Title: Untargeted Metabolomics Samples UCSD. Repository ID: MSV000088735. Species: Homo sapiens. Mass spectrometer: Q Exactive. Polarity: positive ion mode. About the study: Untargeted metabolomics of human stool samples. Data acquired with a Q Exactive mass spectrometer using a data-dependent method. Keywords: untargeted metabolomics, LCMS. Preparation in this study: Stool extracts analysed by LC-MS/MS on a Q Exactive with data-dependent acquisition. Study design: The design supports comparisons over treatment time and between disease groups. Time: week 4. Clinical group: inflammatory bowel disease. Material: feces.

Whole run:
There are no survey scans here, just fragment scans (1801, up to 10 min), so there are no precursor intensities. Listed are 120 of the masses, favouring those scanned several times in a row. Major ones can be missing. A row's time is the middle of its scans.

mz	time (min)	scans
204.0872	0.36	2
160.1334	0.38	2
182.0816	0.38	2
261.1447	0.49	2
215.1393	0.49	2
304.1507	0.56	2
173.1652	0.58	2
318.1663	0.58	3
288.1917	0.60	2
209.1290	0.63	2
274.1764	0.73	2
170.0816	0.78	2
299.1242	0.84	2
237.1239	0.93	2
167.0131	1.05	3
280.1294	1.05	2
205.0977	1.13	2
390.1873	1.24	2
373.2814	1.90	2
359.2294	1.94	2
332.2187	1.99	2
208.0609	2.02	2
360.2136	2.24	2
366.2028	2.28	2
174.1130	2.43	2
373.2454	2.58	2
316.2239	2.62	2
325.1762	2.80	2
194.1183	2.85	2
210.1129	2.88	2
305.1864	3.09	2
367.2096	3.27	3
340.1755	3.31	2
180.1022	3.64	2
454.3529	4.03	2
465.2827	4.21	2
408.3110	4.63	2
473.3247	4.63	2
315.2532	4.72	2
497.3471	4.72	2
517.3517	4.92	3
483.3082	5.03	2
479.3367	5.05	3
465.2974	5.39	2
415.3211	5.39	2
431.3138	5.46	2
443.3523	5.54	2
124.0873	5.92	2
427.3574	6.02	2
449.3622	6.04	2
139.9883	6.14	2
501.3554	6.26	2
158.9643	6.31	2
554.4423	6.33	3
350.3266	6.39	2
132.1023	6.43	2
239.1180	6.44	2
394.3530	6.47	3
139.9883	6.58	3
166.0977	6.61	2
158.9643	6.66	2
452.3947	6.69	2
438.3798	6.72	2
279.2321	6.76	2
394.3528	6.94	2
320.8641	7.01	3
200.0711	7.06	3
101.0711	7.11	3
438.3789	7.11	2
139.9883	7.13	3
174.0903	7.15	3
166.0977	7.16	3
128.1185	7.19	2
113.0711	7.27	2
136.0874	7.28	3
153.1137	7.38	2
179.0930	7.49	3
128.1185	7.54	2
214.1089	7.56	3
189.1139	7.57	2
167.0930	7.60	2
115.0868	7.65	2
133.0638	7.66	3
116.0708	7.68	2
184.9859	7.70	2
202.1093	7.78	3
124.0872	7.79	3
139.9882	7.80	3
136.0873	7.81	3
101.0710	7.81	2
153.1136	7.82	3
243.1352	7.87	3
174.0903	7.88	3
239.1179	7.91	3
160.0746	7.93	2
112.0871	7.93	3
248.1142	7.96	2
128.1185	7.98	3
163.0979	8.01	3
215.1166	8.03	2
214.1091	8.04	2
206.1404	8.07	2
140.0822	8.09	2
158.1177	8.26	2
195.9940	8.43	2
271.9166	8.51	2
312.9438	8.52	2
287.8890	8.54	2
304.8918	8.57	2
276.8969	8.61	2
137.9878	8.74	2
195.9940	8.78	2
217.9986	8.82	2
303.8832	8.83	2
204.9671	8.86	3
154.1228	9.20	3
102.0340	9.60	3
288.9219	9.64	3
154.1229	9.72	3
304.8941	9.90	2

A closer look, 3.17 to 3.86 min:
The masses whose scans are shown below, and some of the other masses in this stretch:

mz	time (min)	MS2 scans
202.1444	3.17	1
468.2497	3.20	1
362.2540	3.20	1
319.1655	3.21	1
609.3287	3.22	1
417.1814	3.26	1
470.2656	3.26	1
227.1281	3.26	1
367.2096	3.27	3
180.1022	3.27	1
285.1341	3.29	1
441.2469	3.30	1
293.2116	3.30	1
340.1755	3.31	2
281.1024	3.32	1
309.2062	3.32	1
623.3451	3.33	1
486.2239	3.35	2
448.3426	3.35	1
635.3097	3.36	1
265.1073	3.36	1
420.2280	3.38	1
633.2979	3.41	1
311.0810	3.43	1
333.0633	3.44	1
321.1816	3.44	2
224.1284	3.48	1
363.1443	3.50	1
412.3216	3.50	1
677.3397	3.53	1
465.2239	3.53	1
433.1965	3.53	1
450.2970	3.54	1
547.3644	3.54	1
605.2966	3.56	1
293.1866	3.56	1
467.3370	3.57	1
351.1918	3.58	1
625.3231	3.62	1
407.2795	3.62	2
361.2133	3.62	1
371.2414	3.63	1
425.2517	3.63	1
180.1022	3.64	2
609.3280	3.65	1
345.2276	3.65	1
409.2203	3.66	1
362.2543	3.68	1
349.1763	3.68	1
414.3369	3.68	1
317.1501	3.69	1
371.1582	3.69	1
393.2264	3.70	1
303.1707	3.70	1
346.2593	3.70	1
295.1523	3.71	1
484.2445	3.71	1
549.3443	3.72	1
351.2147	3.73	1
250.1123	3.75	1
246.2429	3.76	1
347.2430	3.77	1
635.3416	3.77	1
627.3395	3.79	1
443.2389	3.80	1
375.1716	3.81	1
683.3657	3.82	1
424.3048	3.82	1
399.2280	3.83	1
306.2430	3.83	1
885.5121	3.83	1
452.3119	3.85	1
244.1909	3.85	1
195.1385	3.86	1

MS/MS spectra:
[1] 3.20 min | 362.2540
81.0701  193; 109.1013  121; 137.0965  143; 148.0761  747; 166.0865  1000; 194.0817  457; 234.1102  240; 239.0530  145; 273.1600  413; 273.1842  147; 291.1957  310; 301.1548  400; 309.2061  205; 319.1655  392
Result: Ion formula C18H36NO6+; adduct and structure open. (p = 0.99).
Annotated peaks: 81.0701 C6H9+ | 109.1013 C8H13+ | 137.0965 C9H13O+ | 166.0865 C9H12NO2+ | 194.0817 C10H12NO3+ | 291.1957 C18H27O3+ | 309.2061 C18H29O4+ loss of 2 H2O + NH3

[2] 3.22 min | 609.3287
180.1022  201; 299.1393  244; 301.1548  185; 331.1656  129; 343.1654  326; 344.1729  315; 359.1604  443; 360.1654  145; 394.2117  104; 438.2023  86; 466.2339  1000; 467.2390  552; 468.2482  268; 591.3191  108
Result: Likely formula C33H44N4O7 ([M+H]+, ion C33H45N4O7+). (p = 0.98). Likely class: Tetrapyrroles and derivatives.
Annotated peaks: 180.1022 C10H14NO2+ | 299.1393 C17H19N2O3+ | 301.1548 C17H21N2O3+ | 331.1656 C18H23N2O4+ | 343.1654 C19H23N2O4+ | 344.1729 C19H24N2O4+• | 359.1604 C19H23N2O5+ | 394.2117 C23H28N3O3+ | 438.2023 C24H28N3O5+ | 466.2339 C26H32N3O5+ | 591.3191 C33H43N4O6+ loss of H2O

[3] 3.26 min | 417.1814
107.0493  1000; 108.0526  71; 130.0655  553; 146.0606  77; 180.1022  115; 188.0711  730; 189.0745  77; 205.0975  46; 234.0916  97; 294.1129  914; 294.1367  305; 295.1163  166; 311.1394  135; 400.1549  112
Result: Likely formula C25H24N2O4 ([M+H]+, ion C25H25N2O4+). (p = 0.97).
Annotated peaks: 107.0493 C7H7O+ | 130.0655 C9H8N+ | 146.0606 C9H8NO+ | 180.1022 C10H14NO2+ | 188.0711 C11H10NO2+ | 205.0975 C11H13N2O2+ | 234.0916 C16H12NO+ | 294.1129 C18H16NO3+ | 294.1367 C18H18N2O2+• | 311.1394 C18H19N2O3+ | 400.1549 C25H22NO4+ loss of NH3

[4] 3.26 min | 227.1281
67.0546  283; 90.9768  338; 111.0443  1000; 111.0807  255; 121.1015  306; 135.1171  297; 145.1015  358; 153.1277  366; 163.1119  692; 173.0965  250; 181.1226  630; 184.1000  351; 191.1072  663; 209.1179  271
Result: Ion formula C12H19O4+; adduct and structure open. (p = 1.00).
Annotated peaks: 67.0546 C5H7+ | 111.0443 C6H7O2+ | 111.0807 C7H11O+ | 121.1015 C9H13+ | 135.1171 C10H15+ loss of C2H4O4 | 145.1015 C11H13+ | 153.1277 C10H17O+ loss of C2H2O3 | 163.1119 C11H15O+ loss of CH2O2 + H2O | 173.0965 C12H13O+ loss of 3 H2O | 181.1226 C11H17O2+ loss of CH2O2 | 191.1072 C12H15O2+ loss of 2 H2O | 209.1179 C12H17O3+ loss of H2O

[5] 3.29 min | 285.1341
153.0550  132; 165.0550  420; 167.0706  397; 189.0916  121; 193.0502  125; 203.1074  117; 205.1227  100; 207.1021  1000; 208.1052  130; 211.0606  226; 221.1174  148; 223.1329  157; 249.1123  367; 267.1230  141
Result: Likely formula C14H20O6 ([M+H]+, ion C14H21O6+). (p = 0.97).
Structure candidates for C14H20O6 [M+H]+, most likely first: Cc1c(CCCC(C)O)oc(CCC(=O)O)c1C(=O)O, p=0.21 | other, p=0.79
Annotated peaks: 153.0550 C8H9O3+ | 165.0550 C9H9O3+ | 167.0706 C9H11O3+ | 189.0916 C12H13O2+ | 203.1074 C13H15O2+ | 205.1227 C13H17O2+ loss of CH4O4 | 207.1021 C12H15O3+ loss of C2H6O3 | 211.0606 C10H11O5+ loss of C4H10O | 221.1174 C13H17O3+ loss of CH2O2 + H2O | 223.1329 C13H19O3+ loss of CH2O3 | 249.1123 C14H17O4+ loss of 2 H2O | 267.1230 C14H19O5+ loss of H2O

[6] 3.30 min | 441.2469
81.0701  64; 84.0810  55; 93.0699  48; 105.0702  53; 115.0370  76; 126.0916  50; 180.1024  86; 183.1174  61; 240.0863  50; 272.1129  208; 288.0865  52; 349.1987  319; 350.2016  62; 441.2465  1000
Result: Small ions: 126.0916 C7H12NO+, 105.0702 C8H9+, 93.0699 C7H9+, 84.0810 C5H10N+, 81.0701 C6H9+.

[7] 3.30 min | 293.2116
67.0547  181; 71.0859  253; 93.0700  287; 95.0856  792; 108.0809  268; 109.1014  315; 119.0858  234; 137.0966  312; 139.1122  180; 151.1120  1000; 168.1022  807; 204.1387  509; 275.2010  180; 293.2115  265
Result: Ion formula C18H29O3+; adduct and structure open. (p = 1.00).
Annotated peaks: 67.0547 C5H7+ | 71.0859 C5H11+ | 93.0700 C7H9+ | 95.0856 C7H11+ | 109.1014 C8H13+ | 119.0858 C9H11+ | 137.0966 C9H13O+ | 139.1122 C9H15O+ | 151.1120 C10H15O+ | 275.2010 C18H27O2+ loss of H2O | 293.2115 C18H29O3+ (precursor)

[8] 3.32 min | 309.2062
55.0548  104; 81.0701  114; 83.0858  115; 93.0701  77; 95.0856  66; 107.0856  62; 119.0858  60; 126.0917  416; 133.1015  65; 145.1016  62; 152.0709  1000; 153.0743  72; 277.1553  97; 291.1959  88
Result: Ion formula C18H29O4+; adduct and structure open. Some main peaks are unassigned, so the spectrum may be mixed.

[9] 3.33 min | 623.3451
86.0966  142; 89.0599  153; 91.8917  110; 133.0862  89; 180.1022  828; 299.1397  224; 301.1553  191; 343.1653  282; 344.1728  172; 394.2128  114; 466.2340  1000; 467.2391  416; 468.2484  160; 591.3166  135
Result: Small ions: 133.0862 C6H13O3+, 89.0599 C4H9O2+, 86.0966 C5H12N+.

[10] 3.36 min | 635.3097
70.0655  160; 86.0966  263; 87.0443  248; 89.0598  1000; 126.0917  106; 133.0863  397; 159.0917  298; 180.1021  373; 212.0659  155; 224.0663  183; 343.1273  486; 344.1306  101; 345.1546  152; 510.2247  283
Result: Best ion formula, uncertain: C34H43N4O8+. (p = 0.65).
Annotated peaks: 70.0655 C4H8N+ | 86.0966 C5H12N+ | 87.0443 C4H7O2+ | 126.0917 C7H12NO+ | 159.0917 C10H11N2+ | 180.1021 C10H14NO2+ | 224.0663 C9H10N3O4+ | 343.1273 C15H21NO8+• | 345.1546 C16H25O8+ | 510.2247 C27H32N3O7+

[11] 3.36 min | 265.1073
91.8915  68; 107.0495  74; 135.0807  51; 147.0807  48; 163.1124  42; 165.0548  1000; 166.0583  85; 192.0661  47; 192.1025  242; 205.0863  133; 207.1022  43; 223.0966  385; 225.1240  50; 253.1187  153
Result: Likely formula C14H16O5 ([M+H]+, ion C14H17O5+). (p = 0.83).
Annotated peaks: 107.0495 C7H7O+ | 135.0807 C9H11O+ | 147.0807 C10H11O+ | 163.1124 C11H15O+ | 165.0548 C9H9O3+ | 205.0863 C12H13O3+ loss of C2H4O2 | 207.1022 C12H15O3+ loss of C2H2O2 | 223.0966 C12H15O4+ loss of C2H2O

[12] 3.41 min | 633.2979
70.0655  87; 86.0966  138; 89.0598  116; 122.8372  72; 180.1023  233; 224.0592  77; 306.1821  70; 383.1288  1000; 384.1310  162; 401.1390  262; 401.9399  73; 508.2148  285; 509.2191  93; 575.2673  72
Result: Small ions: 89.0598 C4H9O2+, 86.0966 C5H12N+, 70.0655 C4H8N+.

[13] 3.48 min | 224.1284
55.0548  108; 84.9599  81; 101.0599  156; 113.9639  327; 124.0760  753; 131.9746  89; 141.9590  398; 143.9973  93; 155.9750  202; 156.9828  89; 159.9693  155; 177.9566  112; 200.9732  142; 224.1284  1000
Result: Best ion formula, uncertain: C12H18NO3+. This spectrum alone may not be enough to confirm it.

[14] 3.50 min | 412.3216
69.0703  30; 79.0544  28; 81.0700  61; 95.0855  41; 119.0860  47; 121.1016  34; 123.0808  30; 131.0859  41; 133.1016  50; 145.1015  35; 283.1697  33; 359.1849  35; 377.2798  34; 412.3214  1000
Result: Best ion formula, uncertain: C27H42NO2+. (p = 0.67).
Annotated peaks: 69.0703 C5H9+ | 79.0544 C6H7+ | 81.0700 C6H9+ | 95.0855 C7H11+ | 119.0860 C9H11+ | 121.1016 C9H13+ | 123.0808 C8H11O+ | 131.0859 C10H11+ | 133.1016 C10H13+ | 145.1015 C11H13+ | 283.1697 C19H23O2+ | 412.3214 C27H42NO2+ (precursor)

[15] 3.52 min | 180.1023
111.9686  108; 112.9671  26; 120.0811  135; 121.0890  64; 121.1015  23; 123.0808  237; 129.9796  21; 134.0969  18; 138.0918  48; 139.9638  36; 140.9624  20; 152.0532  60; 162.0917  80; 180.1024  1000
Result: Ion formula C10H14NO2+; adduct and structure open. (p = 0.94).
Annotated peaks: 120.0811 C8H10N+ loss of C2H4O2 | 121.0890 C8H11N+• | 121.1015 C9H13+ loss of CHNO2 | 123.0808 C8H11O+ loss of C2H3NO | 134.0969 C9H12N+ loss of CH2O2 | 138.0918 C8H12NO+ loss of C2H2O | 162.0917 C10H12NO+ loss of H2O | 180.1024 C10H14NO2+ (precursor)

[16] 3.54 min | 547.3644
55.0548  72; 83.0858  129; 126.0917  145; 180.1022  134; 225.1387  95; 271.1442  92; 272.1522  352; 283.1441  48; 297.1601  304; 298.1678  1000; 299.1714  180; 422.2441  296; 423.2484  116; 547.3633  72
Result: Small ions: 126.0917 C7H12NO+, 83.0858 C6H11+, 55.0548 C4H7+.

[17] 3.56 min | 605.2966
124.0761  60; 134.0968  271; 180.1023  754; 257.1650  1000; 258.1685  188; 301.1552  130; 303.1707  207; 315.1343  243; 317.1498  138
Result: Ion formula C33H41N4O7+; adduct and structure open. (p = 0.95). Likely class: Tetrapyrroles and derivatives.
Annotated peaks: 124.0761 C7H10NO+ | 134.0968 C9H12N+ | 180.1023 C10H14NO2+ | 257.1650 C16H21N2O+ | 301.1552 C17H21N2O3+ | 303.1707 C17H23N2O3+ | 315.1343 C17H19N2O4+ | 317.1498 C17H21N2O4+

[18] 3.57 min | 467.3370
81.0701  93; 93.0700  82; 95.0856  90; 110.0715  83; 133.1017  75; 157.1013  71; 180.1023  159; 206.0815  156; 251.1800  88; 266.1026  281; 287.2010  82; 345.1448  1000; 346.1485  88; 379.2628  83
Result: Best ion formula, uncertain: C27H47O6+. Some main peaks are unassigned, so the spectrum may be mixed.

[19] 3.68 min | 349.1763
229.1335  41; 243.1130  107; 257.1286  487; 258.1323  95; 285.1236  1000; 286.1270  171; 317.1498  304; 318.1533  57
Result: Likely formula C18H24N2O5 ([M+H]+, ion C18H25N2O5+). (p = 0.94).
Annotated peaks: 229.1335 C14H17N2O+ | 243.1130 C14H15N2O2+ | 257.1286 C15H17N2O2+ loss of C3H8O3 | 285.1236 C16H17N2O3+ | 317.1498 C17H21N2O4+ loss of CH4O

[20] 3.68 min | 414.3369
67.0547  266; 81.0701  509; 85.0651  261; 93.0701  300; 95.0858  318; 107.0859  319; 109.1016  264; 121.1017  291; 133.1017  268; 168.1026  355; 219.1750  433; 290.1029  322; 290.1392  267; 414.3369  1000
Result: Ion formula C27H44NO2+; adduct and structure open. (p = 1.00).
Annotated peaks: 67.0547 C5H7+ | 81.0701 C6H9+ | 85.0651 C5H9O+ | 93.0701 C7H9+ | 95.0858 C7H11+ | 107.0859 C8H11+ | 109.1016 C8H13+ | 121.1017 C9H13+ | 133.1017 C10H13+ | 168.1026 C9H14NO2+ | 219.1750 C15H23O+ | 414.3369 C27H44NO2+ (precursor)

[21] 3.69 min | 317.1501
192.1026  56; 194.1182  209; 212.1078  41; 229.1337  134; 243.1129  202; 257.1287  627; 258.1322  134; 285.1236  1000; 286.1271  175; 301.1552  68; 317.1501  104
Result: Ion formula C17H21N2O4+; adduct and structure open. (p = 0.99).
Annotated peaks: 192.1026 C11H14NO2+ | 194.1182 C11H16NO2+ | 212.1078 C14H14NO+ | 229.1337 C14H17N2O+ loss of C3H4O3 | 243.1129 C14H15N2O2+ loss of C3H6O2 | 257.1287 C15H17N2O2+ loss of C2H4O2 | 285.1236 C16H17N2O3+ loss of CH4O | 317.1501 C17H21N2O4+ (precursor)

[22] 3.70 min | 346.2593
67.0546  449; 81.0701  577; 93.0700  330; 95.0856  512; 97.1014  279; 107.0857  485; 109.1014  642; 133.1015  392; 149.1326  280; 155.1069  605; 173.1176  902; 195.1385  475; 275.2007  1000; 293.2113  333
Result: Likely formula C18H32O5 ([M+NH4]+, ion C18H36NO5+). (p = 0.97). Likely class: Fatty Acyls.
Annotated peaks: 67.0546 C5H7+ | 81.0701 C6H9+ | 93.0700 C7H9+ | 95.0856 C7H11+ | 97.1014 C7H13+ | 107.0857 C8H11+ | 109.1014 C8H13+ | 133.1015 C10H13+ | 149.1326 C11H17+ | 155.1069 C9H15O2+ | 173.1176 C9H17O3+ | 275.2007 C18H27O2+ | 293.2113 C18H29O3+ loss of 2 H2O + NH3

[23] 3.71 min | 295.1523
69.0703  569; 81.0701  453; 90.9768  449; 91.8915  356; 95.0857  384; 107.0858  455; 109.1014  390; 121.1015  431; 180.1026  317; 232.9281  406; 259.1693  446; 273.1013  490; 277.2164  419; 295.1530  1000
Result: Ion formula C14H24NaO5+; adduct and structure open. Another ion of the same compound would help confirm this. (p = 0.90).
Annotated peaks: 69.0703 C5H9+ | 81.0701 C6H9+ | 95.0857 C7H11+ | 107.0858 C8H11+ | 109.1014 C8H13+ | 121.1015 C9H13+ | 295.1530 C14H24NaO5+ (precursor)

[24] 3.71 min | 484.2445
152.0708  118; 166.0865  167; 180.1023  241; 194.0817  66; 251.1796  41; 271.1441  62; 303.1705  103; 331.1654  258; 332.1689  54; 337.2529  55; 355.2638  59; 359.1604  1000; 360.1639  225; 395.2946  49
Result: Likely formula C26H33N3O6 ([M+H]+, ion C26H34N3O6+). (p = 0.92). Likely class: Tetrapyrroles and derivatives.
Annotated peaks: 152.0708 C8H10NO2+ | 166.0865 C9H12NO2+ | 180.1023 C10H14NO2+ | 194.0817 C10H12NO3+ | 251.1796 C19H23+ | 271.1441 C16H19N2O2+ | 303.1705 C17H23N2O3+ | 331.1654 C18H23N2O4+ | 337.2529 C24H33O+ | 359.1604 C19H23N2O5+

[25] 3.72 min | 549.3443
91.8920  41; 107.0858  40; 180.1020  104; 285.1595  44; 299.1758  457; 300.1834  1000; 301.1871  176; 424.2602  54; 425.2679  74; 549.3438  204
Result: Tentative formulas, best first: C32H45N4O4+, score 0.11.

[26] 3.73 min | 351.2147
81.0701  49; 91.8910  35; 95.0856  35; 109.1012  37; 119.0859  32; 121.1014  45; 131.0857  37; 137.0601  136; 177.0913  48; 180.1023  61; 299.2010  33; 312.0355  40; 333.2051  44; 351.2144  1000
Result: Elutes with scan 22, and together they fit one molecule, C18H32O5, as [M+NH4]+ there and [M+Na]+ here. A weak lead: FA 18:2;O3, C18H32O5, [M+Na]+. Another ion of the same compound would help confirm this. (p = 0.53).
Annotated peaks: 81.0701 C6H9+ | 95.0856 C7H11+ | 109.1012 C8H13+ | 119.0859 C9H11+ | 121.1014 C9H13+ | 131.0857 C10H11+ | 137.0601 C8H9O2+ | 177.0913 C11H13O2+ | 333.2051 C18H30NaO4+ loss of H2O | 351.2144 C18H32NaO5+ (precursor)

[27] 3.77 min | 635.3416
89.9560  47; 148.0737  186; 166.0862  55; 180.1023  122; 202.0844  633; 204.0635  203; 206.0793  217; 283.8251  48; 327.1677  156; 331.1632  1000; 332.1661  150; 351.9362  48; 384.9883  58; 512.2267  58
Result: Best ion formula, uncertain: C33H48N4NaO7+. A better scan would help confirm this. (p = 0.71).
Annotated peaks: 148.0737 C7H11NNaO+ | 166.0862 C9H12NO2+ | 180.1023 C10H14NO2+ | 202.0844 C10H13NNaO2+ | 204.0635 C9H11NNaO3+ | 206.0793 C9H13NNaO3+

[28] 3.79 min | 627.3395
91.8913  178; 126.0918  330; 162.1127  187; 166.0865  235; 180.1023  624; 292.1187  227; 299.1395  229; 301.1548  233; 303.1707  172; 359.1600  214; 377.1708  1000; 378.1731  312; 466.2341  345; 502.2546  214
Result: Likely formula C33H46N4O8 ([M+H]+, ion C33H47N4O8+). (p = 0.94). Likely class: Tetrapyrroles and derivatives.
Annotated peaks: 126.0918 C7H12NO+ | 162.1127 C7H16NO3+ | 166.0865 C9H12NO2+ | 180.1023 C10H14NO2+ | 292.1187 C15H18NO5+ | 299.1395 C17H19N2O3+ | 301.1548 C17H21N2O3+ | 303.1707 C17H23N2O3+ | 359.1600 C19H23N2O5+ | 377.1708 C19H25N2O6+ | 466.2341 C26H32N3O5+ | 502.2546 C26H36N3O7+

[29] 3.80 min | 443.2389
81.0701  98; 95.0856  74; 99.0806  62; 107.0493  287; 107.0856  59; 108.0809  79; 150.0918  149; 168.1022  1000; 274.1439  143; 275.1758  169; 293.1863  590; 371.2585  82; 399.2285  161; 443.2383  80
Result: Best ion formula, uncertain: C24H36NaO6+. A better scan would help confirm this. Some main peaks are unassigned, so the spectrum may be mixed.

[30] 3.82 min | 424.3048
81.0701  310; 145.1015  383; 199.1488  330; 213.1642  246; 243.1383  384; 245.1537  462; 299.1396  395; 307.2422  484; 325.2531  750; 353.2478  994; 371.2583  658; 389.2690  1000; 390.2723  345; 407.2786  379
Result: Likely formula C24H38O5 ([M+NH4]+, ion C24H42NO5+). (p = 0.92). Likely class: Steroids and steroid derivatives.
Annotated peaks: 81.0701 C6H9+ | 145.1015 C11H13+ | 199.1488 C15H19+ | 213.1642 C16H21+ | 307.2422 C23H31+ | 325.2531 C23H33O+ | 353.2478 C24H33O2+ | 371.2583 C24H35O3+ loss of 2 H2O + NH3 | 389.2690 C24H37O4+ loss of H2O + NH3 | 407.2786 C24H39O5+ loss of NH3

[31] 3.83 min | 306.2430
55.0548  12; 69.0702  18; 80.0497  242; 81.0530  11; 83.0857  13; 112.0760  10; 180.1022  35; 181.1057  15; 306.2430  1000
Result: Ion formula C19H32NO2+; adduct and structure open. (p = 1.00).
Annotated peaks: 55.0548 C4H7+ | 69.0702 C5H9+ | 80.0497 C5H6N+ | 83.0857 C6H11+ | 112.0760 C6H10NO+ | 180.1022 C10H14NO2+ | 306.2430 C19H32NO2+ (precursor)

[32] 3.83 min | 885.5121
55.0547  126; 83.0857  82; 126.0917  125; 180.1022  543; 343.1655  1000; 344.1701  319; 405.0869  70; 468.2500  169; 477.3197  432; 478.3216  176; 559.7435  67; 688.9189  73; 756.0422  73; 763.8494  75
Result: Small ions: 126.0917 C7H12NO+, 83.0857 C6H11+, 55.0547 C4H7+.

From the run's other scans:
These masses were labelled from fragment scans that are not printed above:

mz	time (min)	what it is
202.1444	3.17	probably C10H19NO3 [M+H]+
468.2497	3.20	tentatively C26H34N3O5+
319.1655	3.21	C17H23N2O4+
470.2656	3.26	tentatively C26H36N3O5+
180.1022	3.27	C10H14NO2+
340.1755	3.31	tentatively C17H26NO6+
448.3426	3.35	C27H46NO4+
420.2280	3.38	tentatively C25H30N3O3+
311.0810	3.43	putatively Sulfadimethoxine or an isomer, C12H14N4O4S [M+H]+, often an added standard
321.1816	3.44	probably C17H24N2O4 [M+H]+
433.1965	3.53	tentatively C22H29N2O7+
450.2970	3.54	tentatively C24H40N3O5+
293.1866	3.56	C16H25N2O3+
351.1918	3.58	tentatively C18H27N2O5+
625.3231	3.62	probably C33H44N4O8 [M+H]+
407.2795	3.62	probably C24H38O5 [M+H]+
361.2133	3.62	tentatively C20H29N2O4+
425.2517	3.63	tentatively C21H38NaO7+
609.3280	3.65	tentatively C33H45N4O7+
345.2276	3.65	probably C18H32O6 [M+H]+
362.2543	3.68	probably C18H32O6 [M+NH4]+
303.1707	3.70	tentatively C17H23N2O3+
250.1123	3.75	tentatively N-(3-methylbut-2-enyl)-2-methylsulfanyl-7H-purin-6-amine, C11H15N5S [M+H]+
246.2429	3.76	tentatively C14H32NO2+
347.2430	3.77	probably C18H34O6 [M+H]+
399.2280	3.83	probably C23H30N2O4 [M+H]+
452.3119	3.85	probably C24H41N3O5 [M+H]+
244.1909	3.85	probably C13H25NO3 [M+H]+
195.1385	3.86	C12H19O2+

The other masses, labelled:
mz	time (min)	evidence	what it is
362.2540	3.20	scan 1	C18H36NO6+
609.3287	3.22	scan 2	probably C33H44N4O7 [M+H]+
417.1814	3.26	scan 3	probably C25H24N2O4 [M+H]+
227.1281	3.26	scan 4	C12H19O4+
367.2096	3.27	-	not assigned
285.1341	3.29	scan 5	probably C14H20O6 [M+H]+
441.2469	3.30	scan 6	not assigned
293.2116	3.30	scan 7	C18H29O3+
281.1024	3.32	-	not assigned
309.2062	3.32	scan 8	probably C18H29O4+ (the spectrum may be mixed)
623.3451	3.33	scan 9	not assigned
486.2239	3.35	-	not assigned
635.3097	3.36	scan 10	tentatively C34H43N4O8+
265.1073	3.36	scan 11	probably C14H16O5 [M+H]+
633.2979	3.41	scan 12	not assigned
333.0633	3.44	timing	probably [M+Na]+ of the molecule that gives 311.0810 (putatively Sulfadimethoxine or an isomer), often an added standard
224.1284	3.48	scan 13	tentatively C12H18NO3+
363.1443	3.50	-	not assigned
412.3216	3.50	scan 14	tentatively C27H42NO2+
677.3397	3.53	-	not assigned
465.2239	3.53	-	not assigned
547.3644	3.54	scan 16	not assigned
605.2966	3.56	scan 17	C33H41N4O7+
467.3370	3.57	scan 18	tentatively C27H47O6+ (the spectrum may be mixed)
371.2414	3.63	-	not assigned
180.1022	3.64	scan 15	C10H14NO2+
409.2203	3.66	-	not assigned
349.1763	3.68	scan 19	probably C18H24N2O5 [M+H]+
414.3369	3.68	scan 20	C27H44NO2+
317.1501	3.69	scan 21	C17H21N2O4+
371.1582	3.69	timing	probably [M+Na]+ of the molecule that gives 349.1763 (C18H24N2O5)
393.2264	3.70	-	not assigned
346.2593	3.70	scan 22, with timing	probably [M+NH4]+ of the molecule that gives 351.2147 (tentatively FA 18:2;O3)
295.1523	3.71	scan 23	probably C14H24NaO5+
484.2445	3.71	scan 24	probably C26H33N3O6 [M+H]+
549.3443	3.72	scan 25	not assigned
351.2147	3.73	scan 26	tentatively FA 18:2;O3, C18H32O5 [M+Na]+
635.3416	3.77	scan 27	tentatively C33H48N4NaO7+
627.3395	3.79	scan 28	probably C33H46N4O8 [M+H]+
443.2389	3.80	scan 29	tentatively C24H36NaO6+ (the spectrum may be mixed)
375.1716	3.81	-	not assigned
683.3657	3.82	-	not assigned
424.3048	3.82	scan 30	probably C24H38O5 [M+NH4]+
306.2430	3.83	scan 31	C19H32NO2+
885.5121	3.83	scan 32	not assigned

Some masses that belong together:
- At 3.43 min, 2 masses probably come from one molecule, putatively Sulfadimethoxine or an isomer (C12H14N4O4S), often an added standard: 311.0810 [M+H]+ and 333.0633 [M+Na]+.
- At 3.68 min, 2 masses probably come from one molecule, C18H24N2O5: 349.1763 [M+H]+ and 371.1582 [M+Na]+.
- At 3.73 min, 2 masses probably come from one molecule, tentatively FA 18:2;O3 (C18H32O5): 351.2147 [M+Na]+ and 346.2593 [M+NH4]+.